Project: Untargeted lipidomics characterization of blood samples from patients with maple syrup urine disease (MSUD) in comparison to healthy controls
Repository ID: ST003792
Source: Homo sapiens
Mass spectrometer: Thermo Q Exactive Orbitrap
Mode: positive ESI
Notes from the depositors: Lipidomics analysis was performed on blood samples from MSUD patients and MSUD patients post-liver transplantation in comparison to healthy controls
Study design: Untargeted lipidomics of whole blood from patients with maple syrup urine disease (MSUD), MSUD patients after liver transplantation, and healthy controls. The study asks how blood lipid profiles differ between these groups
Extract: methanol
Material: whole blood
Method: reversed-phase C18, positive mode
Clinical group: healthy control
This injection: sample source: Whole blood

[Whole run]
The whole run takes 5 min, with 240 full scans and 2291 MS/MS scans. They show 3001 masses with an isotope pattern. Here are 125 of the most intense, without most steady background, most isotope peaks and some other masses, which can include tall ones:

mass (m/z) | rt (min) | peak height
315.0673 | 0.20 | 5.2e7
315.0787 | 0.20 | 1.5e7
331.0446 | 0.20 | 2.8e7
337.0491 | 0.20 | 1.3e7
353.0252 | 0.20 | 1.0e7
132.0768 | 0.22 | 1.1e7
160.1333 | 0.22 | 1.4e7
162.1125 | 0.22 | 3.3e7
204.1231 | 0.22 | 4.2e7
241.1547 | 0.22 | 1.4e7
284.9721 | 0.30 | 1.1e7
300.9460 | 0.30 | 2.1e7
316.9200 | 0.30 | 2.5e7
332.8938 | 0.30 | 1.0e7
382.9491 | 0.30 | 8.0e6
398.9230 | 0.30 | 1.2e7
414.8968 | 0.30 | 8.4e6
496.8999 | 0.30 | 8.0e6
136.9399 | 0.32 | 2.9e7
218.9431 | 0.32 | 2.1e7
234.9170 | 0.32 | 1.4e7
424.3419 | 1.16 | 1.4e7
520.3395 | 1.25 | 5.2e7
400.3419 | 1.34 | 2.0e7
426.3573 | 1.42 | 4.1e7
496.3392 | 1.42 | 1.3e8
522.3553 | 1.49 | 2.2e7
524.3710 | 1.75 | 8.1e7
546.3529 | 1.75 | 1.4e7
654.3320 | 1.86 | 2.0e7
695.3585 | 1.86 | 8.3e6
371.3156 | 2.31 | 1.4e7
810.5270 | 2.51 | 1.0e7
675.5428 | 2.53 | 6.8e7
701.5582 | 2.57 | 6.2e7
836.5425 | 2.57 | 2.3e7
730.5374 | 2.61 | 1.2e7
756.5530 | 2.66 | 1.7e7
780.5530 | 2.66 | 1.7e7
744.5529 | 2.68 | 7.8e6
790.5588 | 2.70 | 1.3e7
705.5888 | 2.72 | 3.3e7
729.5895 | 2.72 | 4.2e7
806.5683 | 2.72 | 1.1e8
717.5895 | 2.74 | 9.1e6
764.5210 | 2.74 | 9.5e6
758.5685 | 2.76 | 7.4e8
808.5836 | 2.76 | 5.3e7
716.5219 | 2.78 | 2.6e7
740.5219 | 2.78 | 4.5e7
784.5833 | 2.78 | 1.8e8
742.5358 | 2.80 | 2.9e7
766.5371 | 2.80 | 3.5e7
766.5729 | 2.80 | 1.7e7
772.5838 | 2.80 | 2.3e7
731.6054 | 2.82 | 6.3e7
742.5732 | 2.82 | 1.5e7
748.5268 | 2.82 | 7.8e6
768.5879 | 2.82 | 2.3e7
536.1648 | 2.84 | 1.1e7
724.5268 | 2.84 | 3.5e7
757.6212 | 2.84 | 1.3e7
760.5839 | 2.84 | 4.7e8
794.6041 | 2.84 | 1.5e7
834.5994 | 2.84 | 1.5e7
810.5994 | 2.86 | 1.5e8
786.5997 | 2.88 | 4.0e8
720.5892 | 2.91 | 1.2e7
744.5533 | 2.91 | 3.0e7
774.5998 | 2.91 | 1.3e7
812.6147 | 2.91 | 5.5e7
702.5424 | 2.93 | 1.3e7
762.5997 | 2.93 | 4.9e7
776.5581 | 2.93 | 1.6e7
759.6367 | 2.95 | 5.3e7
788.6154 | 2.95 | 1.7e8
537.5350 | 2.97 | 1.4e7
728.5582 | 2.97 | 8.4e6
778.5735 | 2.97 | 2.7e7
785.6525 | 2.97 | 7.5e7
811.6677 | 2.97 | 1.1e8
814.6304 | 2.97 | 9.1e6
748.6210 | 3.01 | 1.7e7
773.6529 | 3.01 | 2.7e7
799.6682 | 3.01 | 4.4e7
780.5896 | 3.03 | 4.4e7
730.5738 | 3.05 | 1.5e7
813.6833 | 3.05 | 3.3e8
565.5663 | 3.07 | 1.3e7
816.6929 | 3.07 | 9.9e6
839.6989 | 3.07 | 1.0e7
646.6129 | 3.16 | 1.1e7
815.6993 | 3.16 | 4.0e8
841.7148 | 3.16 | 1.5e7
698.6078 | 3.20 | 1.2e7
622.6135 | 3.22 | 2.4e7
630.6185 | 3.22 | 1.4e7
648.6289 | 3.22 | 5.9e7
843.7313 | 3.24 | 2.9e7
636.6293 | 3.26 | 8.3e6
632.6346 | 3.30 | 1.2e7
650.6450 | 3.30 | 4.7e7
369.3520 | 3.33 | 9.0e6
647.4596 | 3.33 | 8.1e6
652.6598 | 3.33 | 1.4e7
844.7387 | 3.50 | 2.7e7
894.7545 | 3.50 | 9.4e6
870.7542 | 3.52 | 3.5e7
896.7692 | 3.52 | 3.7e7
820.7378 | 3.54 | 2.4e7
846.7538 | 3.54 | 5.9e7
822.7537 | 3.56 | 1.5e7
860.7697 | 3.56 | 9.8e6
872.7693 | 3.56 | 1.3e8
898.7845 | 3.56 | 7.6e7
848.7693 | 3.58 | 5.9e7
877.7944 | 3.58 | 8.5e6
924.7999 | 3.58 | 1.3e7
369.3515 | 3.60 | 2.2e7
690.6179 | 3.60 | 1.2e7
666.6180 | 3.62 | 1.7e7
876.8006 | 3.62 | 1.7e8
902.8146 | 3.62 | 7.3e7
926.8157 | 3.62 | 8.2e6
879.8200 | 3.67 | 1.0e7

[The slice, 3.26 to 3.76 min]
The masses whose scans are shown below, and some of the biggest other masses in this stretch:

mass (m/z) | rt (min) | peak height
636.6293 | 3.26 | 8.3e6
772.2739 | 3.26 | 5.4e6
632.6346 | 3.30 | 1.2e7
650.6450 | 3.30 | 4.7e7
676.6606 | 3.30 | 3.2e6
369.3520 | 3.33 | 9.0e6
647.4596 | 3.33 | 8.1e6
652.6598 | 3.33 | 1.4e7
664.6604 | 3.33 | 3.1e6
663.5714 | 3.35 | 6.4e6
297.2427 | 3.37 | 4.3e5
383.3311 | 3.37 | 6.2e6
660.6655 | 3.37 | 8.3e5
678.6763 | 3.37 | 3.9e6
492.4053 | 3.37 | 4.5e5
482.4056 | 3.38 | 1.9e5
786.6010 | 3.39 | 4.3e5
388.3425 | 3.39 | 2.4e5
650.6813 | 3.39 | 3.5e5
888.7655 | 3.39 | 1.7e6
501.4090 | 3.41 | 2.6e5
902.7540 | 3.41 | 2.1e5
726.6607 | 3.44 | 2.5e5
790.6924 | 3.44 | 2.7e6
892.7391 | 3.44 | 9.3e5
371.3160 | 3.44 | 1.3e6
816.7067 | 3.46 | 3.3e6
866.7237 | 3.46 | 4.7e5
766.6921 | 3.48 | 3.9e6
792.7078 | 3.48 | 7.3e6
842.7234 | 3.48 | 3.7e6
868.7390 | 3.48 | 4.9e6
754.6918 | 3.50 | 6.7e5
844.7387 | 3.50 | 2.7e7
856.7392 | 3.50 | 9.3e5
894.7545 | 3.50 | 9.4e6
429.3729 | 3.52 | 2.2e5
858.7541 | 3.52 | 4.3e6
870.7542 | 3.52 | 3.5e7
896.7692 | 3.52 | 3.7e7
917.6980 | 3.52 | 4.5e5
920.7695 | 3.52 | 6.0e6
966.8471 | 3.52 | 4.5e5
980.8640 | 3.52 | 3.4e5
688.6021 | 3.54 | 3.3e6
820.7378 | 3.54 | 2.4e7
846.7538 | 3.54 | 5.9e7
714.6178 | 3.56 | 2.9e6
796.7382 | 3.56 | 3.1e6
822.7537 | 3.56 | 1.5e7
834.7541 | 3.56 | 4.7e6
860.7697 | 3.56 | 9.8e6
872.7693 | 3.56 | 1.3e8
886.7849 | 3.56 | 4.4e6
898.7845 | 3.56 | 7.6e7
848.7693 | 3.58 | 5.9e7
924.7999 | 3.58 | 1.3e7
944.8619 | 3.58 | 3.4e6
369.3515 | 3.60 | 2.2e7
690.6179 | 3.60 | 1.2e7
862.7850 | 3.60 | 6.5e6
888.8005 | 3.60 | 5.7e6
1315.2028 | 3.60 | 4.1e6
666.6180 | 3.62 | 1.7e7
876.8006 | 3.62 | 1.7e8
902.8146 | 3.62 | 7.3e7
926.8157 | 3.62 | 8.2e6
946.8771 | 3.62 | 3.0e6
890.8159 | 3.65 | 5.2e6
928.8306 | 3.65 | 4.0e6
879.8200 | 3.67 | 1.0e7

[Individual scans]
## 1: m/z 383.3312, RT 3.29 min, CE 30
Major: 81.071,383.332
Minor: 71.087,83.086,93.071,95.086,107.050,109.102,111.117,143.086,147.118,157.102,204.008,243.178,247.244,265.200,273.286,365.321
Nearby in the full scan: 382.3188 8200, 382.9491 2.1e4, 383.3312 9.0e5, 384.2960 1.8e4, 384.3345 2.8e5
Composition C27H43O+; not identified further. (p = 1.00). Class: Steroids and steroid derivatives.
Fragment ions: 71.087 = C5H11+; 81.071 = C6H9+; 83.086 = C6H11+; 93.071 = C7H9+; 95.086 = C7H11+; 107.050 = C7H7O+; 109.102 = C8H13+; 111.117 = C8H15+; 143.086 = C11H11+; 147.118 = C11H15+; 157.102 = C12H13+; 247.244 = C18H31+; 365.321 = C27H41+; 383.332 = C27H43O+ precursor

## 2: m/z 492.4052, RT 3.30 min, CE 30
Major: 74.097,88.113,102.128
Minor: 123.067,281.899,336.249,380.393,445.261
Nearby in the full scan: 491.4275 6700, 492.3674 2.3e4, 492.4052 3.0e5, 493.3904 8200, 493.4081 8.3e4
Tentative composition C30H54NO4+. (p = 0.80)

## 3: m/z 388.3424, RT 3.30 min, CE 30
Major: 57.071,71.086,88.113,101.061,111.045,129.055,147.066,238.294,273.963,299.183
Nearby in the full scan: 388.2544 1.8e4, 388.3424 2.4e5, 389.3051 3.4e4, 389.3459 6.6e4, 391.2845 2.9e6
Composition C22H46NO4+; not identified further. (p = 1.00). Class: Fatty Acyls.
Fragment ions: 57.071 = C4H9+; 71.086 = C5H11+; 101.061 = C5H9O2+; 111.045 = C6H7O2+; 129.055 = C6H9O3+; 147.066 = C6H11O4+

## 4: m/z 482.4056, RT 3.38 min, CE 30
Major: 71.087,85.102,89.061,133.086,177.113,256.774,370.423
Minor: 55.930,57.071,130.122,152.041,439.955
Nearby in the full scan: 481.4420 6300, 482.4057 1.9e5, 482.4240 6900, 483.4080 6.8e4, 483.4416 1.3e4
C25H56NO7+; most likely C25H52O7 as [M+NH4]+. No structure assigned. (p = 0.94). Class: Organooxygen compounds.
Fragment ions: 57.071 = C4H9+; 71.087 = C5H11+; 85.102 = C6H13+

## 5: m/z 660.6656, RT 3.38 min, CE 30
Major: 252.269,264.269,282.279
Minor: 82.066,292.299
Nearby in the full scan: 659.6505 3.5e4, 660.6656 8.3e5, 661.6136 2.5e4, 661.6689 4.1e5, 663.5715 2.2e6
Fragments are those of a ceramide. Mass fits Cer 18:1;O2/26:0, C44H87NO3, as [M+H-H2O]+.
Fragment ions: 252.269 = C17H34N+

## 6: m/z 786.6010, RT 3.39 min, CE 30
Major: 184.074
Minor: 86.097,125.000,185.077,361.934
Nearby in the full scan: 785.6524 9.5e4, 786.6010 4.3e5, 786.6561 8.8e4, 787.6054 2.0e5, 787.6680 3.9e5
PC 36:2, C44H84NO8P, [M+H]+; phosphatidylcholine by its class-specific fragments.
Fragment ions: 86.097 = C5H12N+; 184.074 = C5H15NO4P+

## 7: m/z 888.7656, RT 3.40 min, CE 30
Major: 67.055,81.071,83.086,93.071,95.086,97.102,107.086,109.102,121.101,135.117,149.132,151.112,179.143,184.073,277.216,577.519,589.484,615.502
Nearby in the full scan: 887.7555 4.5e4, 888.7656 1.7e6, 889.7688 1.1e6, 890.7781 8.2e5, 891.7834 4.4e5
Composition C55H102NO7+; not identified further. (p = 0.92). Class: Glycerolipids.
Fragment ions: 67.055 = C5H7+; 81.071 = C6H9+; 83.086 = C6H11+; 93.071 = C7H9+; 95.086 = C7H11+; 97.102 = C7H13+; 107.086 = C8H11+; 109.102 = C8H13+; 121.101 = C9H13+; 135.117 = C10H15+; 151.112 = C10H15O+; 179.143 = C12H19O+; 589.484 = C37H65O5+; 615.502 = C39H67O5+

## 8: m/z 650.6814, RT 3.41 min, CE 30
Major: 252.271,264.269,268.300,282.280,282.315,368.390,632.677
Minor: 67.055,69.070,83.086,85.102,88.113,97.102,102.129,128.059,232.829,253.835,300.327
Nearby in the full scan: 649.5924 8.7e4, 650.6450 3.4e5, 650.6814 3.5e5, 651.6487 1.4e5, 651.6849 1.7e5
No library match. No formula scored well. The spectrum may be mixed.

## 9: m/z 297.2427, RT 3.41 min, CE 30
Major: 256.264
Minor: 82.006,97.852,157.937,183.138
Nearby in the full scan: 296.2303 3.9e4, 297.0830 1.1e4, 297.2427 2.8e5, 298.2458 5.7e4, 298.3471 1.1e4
Composition C18H33O3+; not identified further. This scan alone may not settle the call. Much of the strong signal is not assigned to this ion.

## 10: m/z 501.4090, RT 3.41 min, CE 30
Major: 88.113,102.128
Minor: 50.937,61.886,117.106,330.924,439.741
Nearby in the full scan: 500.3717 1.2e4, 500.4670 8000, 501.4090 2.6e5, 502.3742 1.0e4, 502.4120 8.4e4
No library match. Candidate ion formulas, none certain: C28H57N2O3S+, score 0.19.

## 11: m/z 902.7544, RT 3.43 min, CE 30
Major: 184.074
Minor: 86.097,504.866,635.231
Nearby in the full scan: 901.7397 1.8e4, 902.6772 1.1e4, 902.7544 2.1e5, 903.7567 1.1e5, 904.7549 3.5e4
Lipid PC 44:0 (C52H104NO8P, [M+H]+); chains and positions are not fixed. (p = 0.92).
Fragment ions: 86.097 = C5H12N+; 184.074 = C5H15NO4P+

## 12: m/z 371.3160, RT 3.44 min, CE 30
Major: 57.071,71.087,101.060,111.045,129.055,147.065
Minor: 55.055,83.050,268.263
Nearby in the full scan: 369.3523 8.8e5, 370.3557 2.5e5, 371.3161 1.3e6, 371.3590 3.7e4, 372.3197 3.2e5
[M+H]+, C22H42O4, CCCCC(CC)COC(=O)CCCCC(=O)OCC(CC)CCCC, Di(2-ethylhexyl) adipate [level 2] A positional isomer or stereoisomer could give the same spectrum. Class: Fatty Acyls.
Fragment ions: 55.055 = C4H7+; 57.071 = C4H9+; 71.087 = C5H11+; 83.050 = C5H7O+; 101.060 = C5H9O2+; 111.045 = C6H7O2+; 129.055 = C6H9O3+; 147.065 = C6H11O4+

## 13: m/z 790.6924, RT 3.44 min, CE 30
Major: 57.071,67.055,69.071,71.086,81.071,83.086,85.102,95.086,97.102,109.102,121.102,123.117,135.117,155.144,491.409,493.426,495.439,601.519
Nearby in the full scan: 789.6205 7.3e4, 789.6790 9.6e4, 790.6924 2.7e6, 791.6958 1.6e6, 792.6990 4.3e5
Level 3: TG 46:3 | C49H88O6 | [M+NH4]+.
Fragment ions: 57.071 = C4H9+; 67.055 = C5H7+; 69.071 = C5H9+; 71.086 = C5H11+; 81.071 = C6H9+; 83.086 = C6H11+; 85.102 = C6H13+; 95.086 = C7H11+; 97.102 = C7H13+; 109.102 = C8H13+; 121.102 = C9H13+; 123.117 = C9H15+; 135.117 = C10H15+; 155.144 = C10H19O+; 493.426 = C31H57O4+

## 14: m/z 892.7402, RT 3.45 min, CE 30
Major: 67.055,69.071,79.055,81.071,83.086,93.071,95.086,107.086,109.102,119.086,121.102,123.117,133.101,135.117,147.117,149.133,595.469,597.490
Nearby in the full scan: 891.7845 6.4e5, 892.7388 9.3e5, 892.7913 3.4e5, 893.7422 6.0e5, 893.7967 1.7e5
C57H98NO6+; most likely C57H94O6 as [M+NH4]+. No structure assigned. (p = 0.94). Class: Glycerolipids.
Fragment ions: 67.055 = C5H7+; 69.071 = C5H9+; 79.055 = C6H7+; 81.071 = C6H9+; 83.086 = C6H11+; 93.071 = C7H9+; 95.086 = C7H11+; 107.086 = C8H11+; 109.102 = C8H13+; 119.086 = C9H11+; 121.102 = C9H13+; 123.117 = C9H15+; 133.101 = C10H13+; 135.117 = C10H15+; 147.117 = C11H15+; 149.133 = C11H17+; 597.490 = C39H65O4+

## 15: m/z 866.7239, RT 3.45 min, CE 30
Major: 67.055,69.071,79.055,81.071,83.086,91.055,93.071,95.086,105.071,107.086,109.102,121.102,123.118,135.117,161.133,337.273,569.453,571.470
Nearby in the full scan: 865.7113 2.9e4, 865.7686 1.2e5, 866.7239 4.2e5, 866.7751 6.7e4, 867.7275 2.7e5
C55H96NO6+; most likely C55H92O6 as [M+NH4]+. No structure assigned. (p = 0.95). Class: Glycerolipids.
Fragment ions: 67.055 = C5H7+; 69.071 = C5H9+; 79.055 = C6H7+; 81.071 = C6H9+; 83.086 = C6H11+; 91.055 = C7H7+; 93.071 = C7H9+; 95.086 = C7H11+; 105.071 = C8H9+; 107.086 = C8H11+; 109.102 = C8H13+; 121.102 = C9H13+; 123.118 = C9H15+; 135.117 = C10H15+; 161.133 = C12H17+

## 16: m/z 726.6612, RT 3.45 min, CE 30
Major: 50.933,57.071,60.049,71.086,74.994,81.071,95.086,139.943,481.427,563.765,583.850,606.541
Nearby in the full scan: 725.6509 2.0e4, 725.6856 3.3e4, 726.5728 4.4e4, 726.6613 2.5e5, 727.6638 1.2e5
Tentative composition C44H88NO6+.
Fragment ions: 57.071 = C4H9+; 71.086 = C5H11+; 81.071 = C6H9+; 95.086 = C7H11+; 481.427 = C30H57O4+

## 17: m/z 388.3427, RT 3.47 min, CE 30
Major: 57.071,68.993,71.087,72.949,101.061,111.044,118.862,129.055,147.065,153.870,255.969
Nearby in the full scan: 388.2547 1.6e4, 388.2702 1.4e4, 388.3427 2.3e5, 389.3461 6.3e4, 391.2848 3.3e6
Best structure, with high confidence: Di(2-ethylhexyl) adipate, CCCCC(CC)COC(=O)CCCCC(=O)OCC(CC)CCCC (C22H42O4, [M+NH4]+). (p = 0.91). Class: Fatty Acyls.
Possible structures for C22H42O4 [M+NH4]+ (probability): Di(2-ethylhexyl) adipate, CCCCC(CC)COC(=O)CCCCC(=O)OCC(CC)CCCC 91%; something else 9%
Fragment ions: 57.071 = C4H9+; 71.087 = C5H11+; 101.061 = C5H9O2+; 111.044 = C6H7O2+; 129.055 = C6H9O3+; 147.065 = C6H11O4+

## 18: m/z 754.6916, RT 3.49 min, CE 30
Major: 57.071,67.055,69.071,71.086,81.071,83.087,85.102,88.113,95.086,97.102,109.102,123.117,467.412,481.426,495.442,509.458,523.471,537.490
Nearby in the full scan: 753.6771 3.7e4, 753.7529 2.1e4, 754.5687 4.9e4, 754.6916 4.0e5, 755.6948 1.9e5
Composition C46H92NO6+; not identified further. (p = 0.99). Class: Glycerolipids.
Fragment ions: 57.071 = C4H9+; 67.055 = C5H7+; 69.071 = C5H9+; 71.086 = C5H11+; 81.071 = C6H9+; 83.087 = C6H11+; 85.102 = C6H13+; 95.086 = C7H11+; 97.102 = C7H13+; 109.102 = C8H13+; 123.117 = C9H15+; 467.412 = C29H55O4+; 481.426 = C30H57O4+; 495.442 = C31H59O4+; 509.458 = C32H61O4+; 537.490 = C34H65O4+

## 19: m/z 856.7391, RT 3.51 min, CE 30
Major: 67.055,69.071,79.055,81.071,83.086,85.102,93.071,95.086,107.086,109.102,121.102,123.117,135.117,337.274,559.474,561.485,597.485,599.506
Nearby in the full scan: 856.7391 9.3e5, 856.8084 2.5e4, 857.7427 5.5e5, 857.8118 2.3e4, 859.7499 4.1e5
Composition C54H98NO6+; not identified further. (p = 1.00). Class: Glycerolipids.
Fragment ions: 67.055 = C5H7+; 69.071 = C5H9+; 79.055 = C6H7+; 81.071 = C6H9+; 83.086 = C6H11+; 85.102 = C6H13+; 93.071 = C7H9+; 95.086 = C7H11+; 107.086 = C8H11+; 109.102 = C8H13+; 121.102 = C9H13+; 123.117 = C9H15+; 135.117 = C10H15+; 337.274 = C21H37O3+; 559.474 = C36H63O4+; 599.506 = C39H67O4+

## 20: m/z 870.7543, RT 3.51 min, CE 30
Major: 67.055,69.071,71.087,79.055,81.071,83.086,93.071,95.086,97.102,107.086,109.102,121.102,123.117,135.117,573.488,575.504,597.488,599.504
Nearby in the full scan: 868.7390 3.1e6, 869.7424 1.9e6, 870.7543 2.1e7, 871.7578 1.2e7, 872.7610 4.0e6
Level 3: TG 52:5 | C55H96O6 | [M+NH4]+.
Fragment ions: 67.055 = C5H7+; 69.071 = C5H9+; 71.087 = C5H11+; 79.055 = C6H7+; 81.071 = C6H9+; 83.086 = C6H11+; 93.071 = C7H9+; 95.086 = C7H11+; 97.102 = C7H13+; 107.086 = C8H11+; 109.102 = C8H13+; 121.102 = C9H13+; 123.117 = C9H15+; 135.117 = C10H15+

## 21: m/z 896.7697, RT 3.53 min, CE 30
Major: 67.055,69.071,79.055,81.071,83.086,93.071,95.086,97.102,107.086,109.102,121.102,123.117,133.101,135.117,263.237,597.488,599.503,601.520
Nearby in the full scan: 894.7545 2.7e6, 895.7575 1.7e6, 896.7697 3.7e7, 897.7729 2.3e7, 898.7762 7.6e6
[M+NH4]+ of TG 54:6, C57H98O6 (rule-based lipid annotation).
Fragment ions: 67.055 = C5H7+; 69.071 = C5H9+; 79.055 = C6H7+; 81.071 = C6H9+; 83.086 = C6H11+; 93.071 = C7H9+; 95.086 = C7H11+; 97.102 = C7H13+; 107.086 = C8H11+; 109.102 = C8H13+; 121.102 = C9H13+; 123.117 = C9H15+; 133.101 = C10H13+; 135.117 = C10H15+; 263.237 = C18H31O+

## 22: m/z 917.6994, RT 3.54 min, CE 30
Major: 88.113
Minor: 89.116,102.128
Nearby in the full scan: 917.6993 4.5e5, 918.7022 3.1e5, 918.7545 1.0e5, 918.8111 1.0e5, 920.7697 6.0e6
Appears at about the same time as scan 21, and together they fit one molecule, C57H98O6, as [M+NH4]+ there and [M+K]+ here. That would make the ion C57H98KO6+.

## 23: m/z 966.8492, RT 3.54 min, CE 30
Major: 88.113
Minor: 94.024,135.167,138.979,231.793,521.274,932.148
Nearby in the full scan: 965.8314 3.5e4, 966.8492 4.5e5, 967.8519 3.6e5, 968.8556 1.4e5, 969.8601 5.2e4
Tentative composition C62H112NO6+. (p = 0.76)

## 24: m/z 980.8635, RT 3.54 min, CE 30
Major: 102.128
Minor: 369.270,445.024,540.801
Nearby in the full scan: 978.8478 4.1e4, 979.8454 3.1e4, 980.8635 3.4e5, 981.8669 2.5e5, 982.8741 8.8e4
Tentative composition C63H114NO6+. (p = 0.81)

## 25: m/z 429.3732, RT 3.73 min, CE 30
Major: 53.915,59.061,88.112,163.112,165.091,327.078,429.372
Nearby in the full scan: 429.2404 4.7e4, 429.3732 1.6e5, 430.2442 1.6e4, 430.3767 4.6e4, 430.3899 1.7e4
Tentative composition C29H49O2+. This scan alone may not settle the call. (p = 0.74).
Fragment ions: 163.112 = C11H15O+; 165.091 = C10H13O2+; 429.372 = C29H49O2+ precursor

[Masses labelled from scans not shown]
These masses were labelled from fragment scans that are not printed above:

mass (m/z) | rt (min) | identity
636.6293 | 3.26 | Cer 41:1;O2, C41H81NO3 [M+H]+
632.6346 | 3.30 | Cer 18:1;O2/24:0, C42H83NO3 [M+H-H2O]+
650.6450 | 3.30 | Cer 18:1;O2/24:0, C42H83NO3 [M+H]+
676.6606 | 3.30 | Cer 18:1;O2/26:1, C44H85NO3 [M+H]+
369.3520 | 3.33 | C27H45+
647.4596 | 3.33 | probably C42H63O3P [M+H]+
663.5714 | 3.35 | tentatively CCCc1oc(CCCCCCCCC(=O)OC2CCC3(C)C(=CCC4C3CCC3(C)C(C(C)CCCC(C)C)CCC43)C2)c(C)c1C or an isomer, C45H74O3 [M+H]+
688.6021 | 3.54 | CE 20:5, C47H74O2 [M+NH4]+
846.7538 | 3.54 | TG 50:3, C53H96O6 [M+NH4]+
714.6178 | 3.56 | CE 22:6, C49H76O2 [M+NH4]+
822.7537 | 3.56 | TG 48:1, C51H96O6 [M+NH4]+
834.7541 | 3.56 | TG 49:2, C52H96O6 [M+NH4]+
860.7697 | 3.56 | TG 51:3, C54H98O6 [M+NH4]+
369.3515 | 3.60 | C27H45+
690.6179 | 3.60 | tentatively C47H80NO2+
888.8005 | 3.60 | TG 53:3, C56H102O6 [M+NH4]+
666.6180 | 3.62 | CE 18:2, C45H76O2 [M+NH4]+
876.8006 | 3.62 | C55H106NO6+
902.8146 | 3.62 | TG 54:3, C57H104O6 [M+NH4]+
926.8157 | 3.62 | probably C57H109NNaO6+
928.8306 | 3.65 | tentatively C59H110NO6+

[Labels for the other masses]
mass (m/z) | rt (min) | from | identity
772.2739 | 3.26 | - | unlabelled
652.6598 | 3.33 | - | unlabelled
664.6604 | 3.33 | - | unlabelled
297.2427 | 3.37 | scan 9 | probably C18H33O3+ (the spectrum may be mixed)
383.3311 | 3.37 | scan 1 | C27H43O+
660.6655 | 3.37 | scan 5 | Cer 18:1;O2/26:0, C44H87NO3 [M+H-H2O]+
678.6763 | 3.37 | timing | probably [M+H]+ of the molecule that gives 660.6655 (Cer 18:1;O2/26:0)
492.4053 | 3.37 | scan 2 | tentatively C30H54NO4+
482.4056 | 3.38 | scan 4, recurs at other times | probably C25H52O7 [M+NH4]+ (perhaps background, or a peak's tail)
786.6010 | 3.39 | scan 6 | PC 36:2, C44H84NO8P [M+H]+
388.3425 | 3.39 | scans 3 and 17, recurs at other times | Di(2-ethylhexyl) adipate, C22H42O4 [M+NH4]+, usually a lab contaminant (perhaps background, or a peak's tail)
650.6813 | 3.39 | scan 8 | unlabelled
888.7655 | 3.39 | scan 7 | C55H102NO7+
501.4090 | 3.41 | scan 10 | unlabelled
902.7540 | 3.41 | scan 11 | PC 44:0, C52H104NO8P [M+H]+
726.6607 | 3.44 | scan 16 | tentatively C44H88NO6+
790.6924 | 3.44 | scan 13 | TG 46:3, C49H88O6 [M+NH4]+
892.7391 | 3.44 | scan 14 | probably C57H94O6 [M+NH4]+
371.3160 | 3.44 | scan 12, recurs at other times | putatively Di(2-ethylhexyl) adipate, C22H42O4 [M+H]+, usually a lab contaminant (perhaps background, or a peak's tail)
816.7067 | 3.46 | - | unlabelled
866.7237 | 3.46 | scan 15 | probably C55H92O6 [M+NH4]+
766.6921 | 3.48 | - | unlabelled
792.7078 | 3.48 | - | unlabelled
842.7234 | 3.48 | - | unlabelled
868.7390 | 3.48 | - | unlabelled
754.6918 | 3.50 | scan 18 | C46H92NO6+
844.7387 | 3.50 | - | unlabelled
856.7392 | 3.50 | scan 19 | C54H98NO6+
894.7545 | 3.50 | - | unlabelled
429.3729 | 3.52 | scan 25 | tentatively C29H49O2+
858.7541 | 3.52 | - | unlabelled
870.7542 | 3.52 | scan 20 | TG 52:5, C55H96O6 [M+NH4]+
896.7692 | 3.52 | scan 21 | TG 54:6, C57H98O6 [M+NH4]+
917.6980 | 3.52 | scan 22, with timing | probably [M+K]+ of the molecule that gives 896.7692 (TG 54:6)
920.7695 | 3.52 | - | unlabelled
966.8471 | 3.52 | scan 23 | tentatively C62H112NO6+
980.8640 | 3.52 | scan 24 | tentatively C63H114NO6+
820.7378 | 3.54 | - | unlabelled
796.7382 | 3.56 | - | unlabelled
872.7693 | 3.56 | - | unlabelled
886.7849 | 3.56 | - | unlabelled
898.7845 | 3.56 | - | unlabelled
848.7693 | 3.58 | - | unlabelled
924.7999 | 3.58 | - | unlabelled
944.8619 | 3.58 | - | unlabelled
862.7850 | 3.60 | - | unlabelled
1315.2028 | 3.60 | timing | probably [2M+NH4]+ of the molecule that gives 666.6180 (CE 18:2)
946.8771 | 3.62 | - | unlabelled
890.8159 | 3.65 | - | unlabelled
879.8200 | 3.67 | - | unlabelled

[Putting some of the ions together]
- At 3.37 min, 2 masses probably come from one molecule, Cer 18:1;O2/26:0 (C44H87NO3): 660.6655 [M+H-H2O]+ and 678.6763 [M+H]+.
- At 3.52 min, 2 masses probably come from one molecule, TG 54:6 (C57H98O6): 896.7692 [M+NH4]+ and 917.6980 [M+K]+.
- At 3.62 min, 2 masses probably come from one molecule, CE 18:2 (C45H76O2): 666.6180 [M+NH4]+ and 1315.2028 [2M+NH4]+.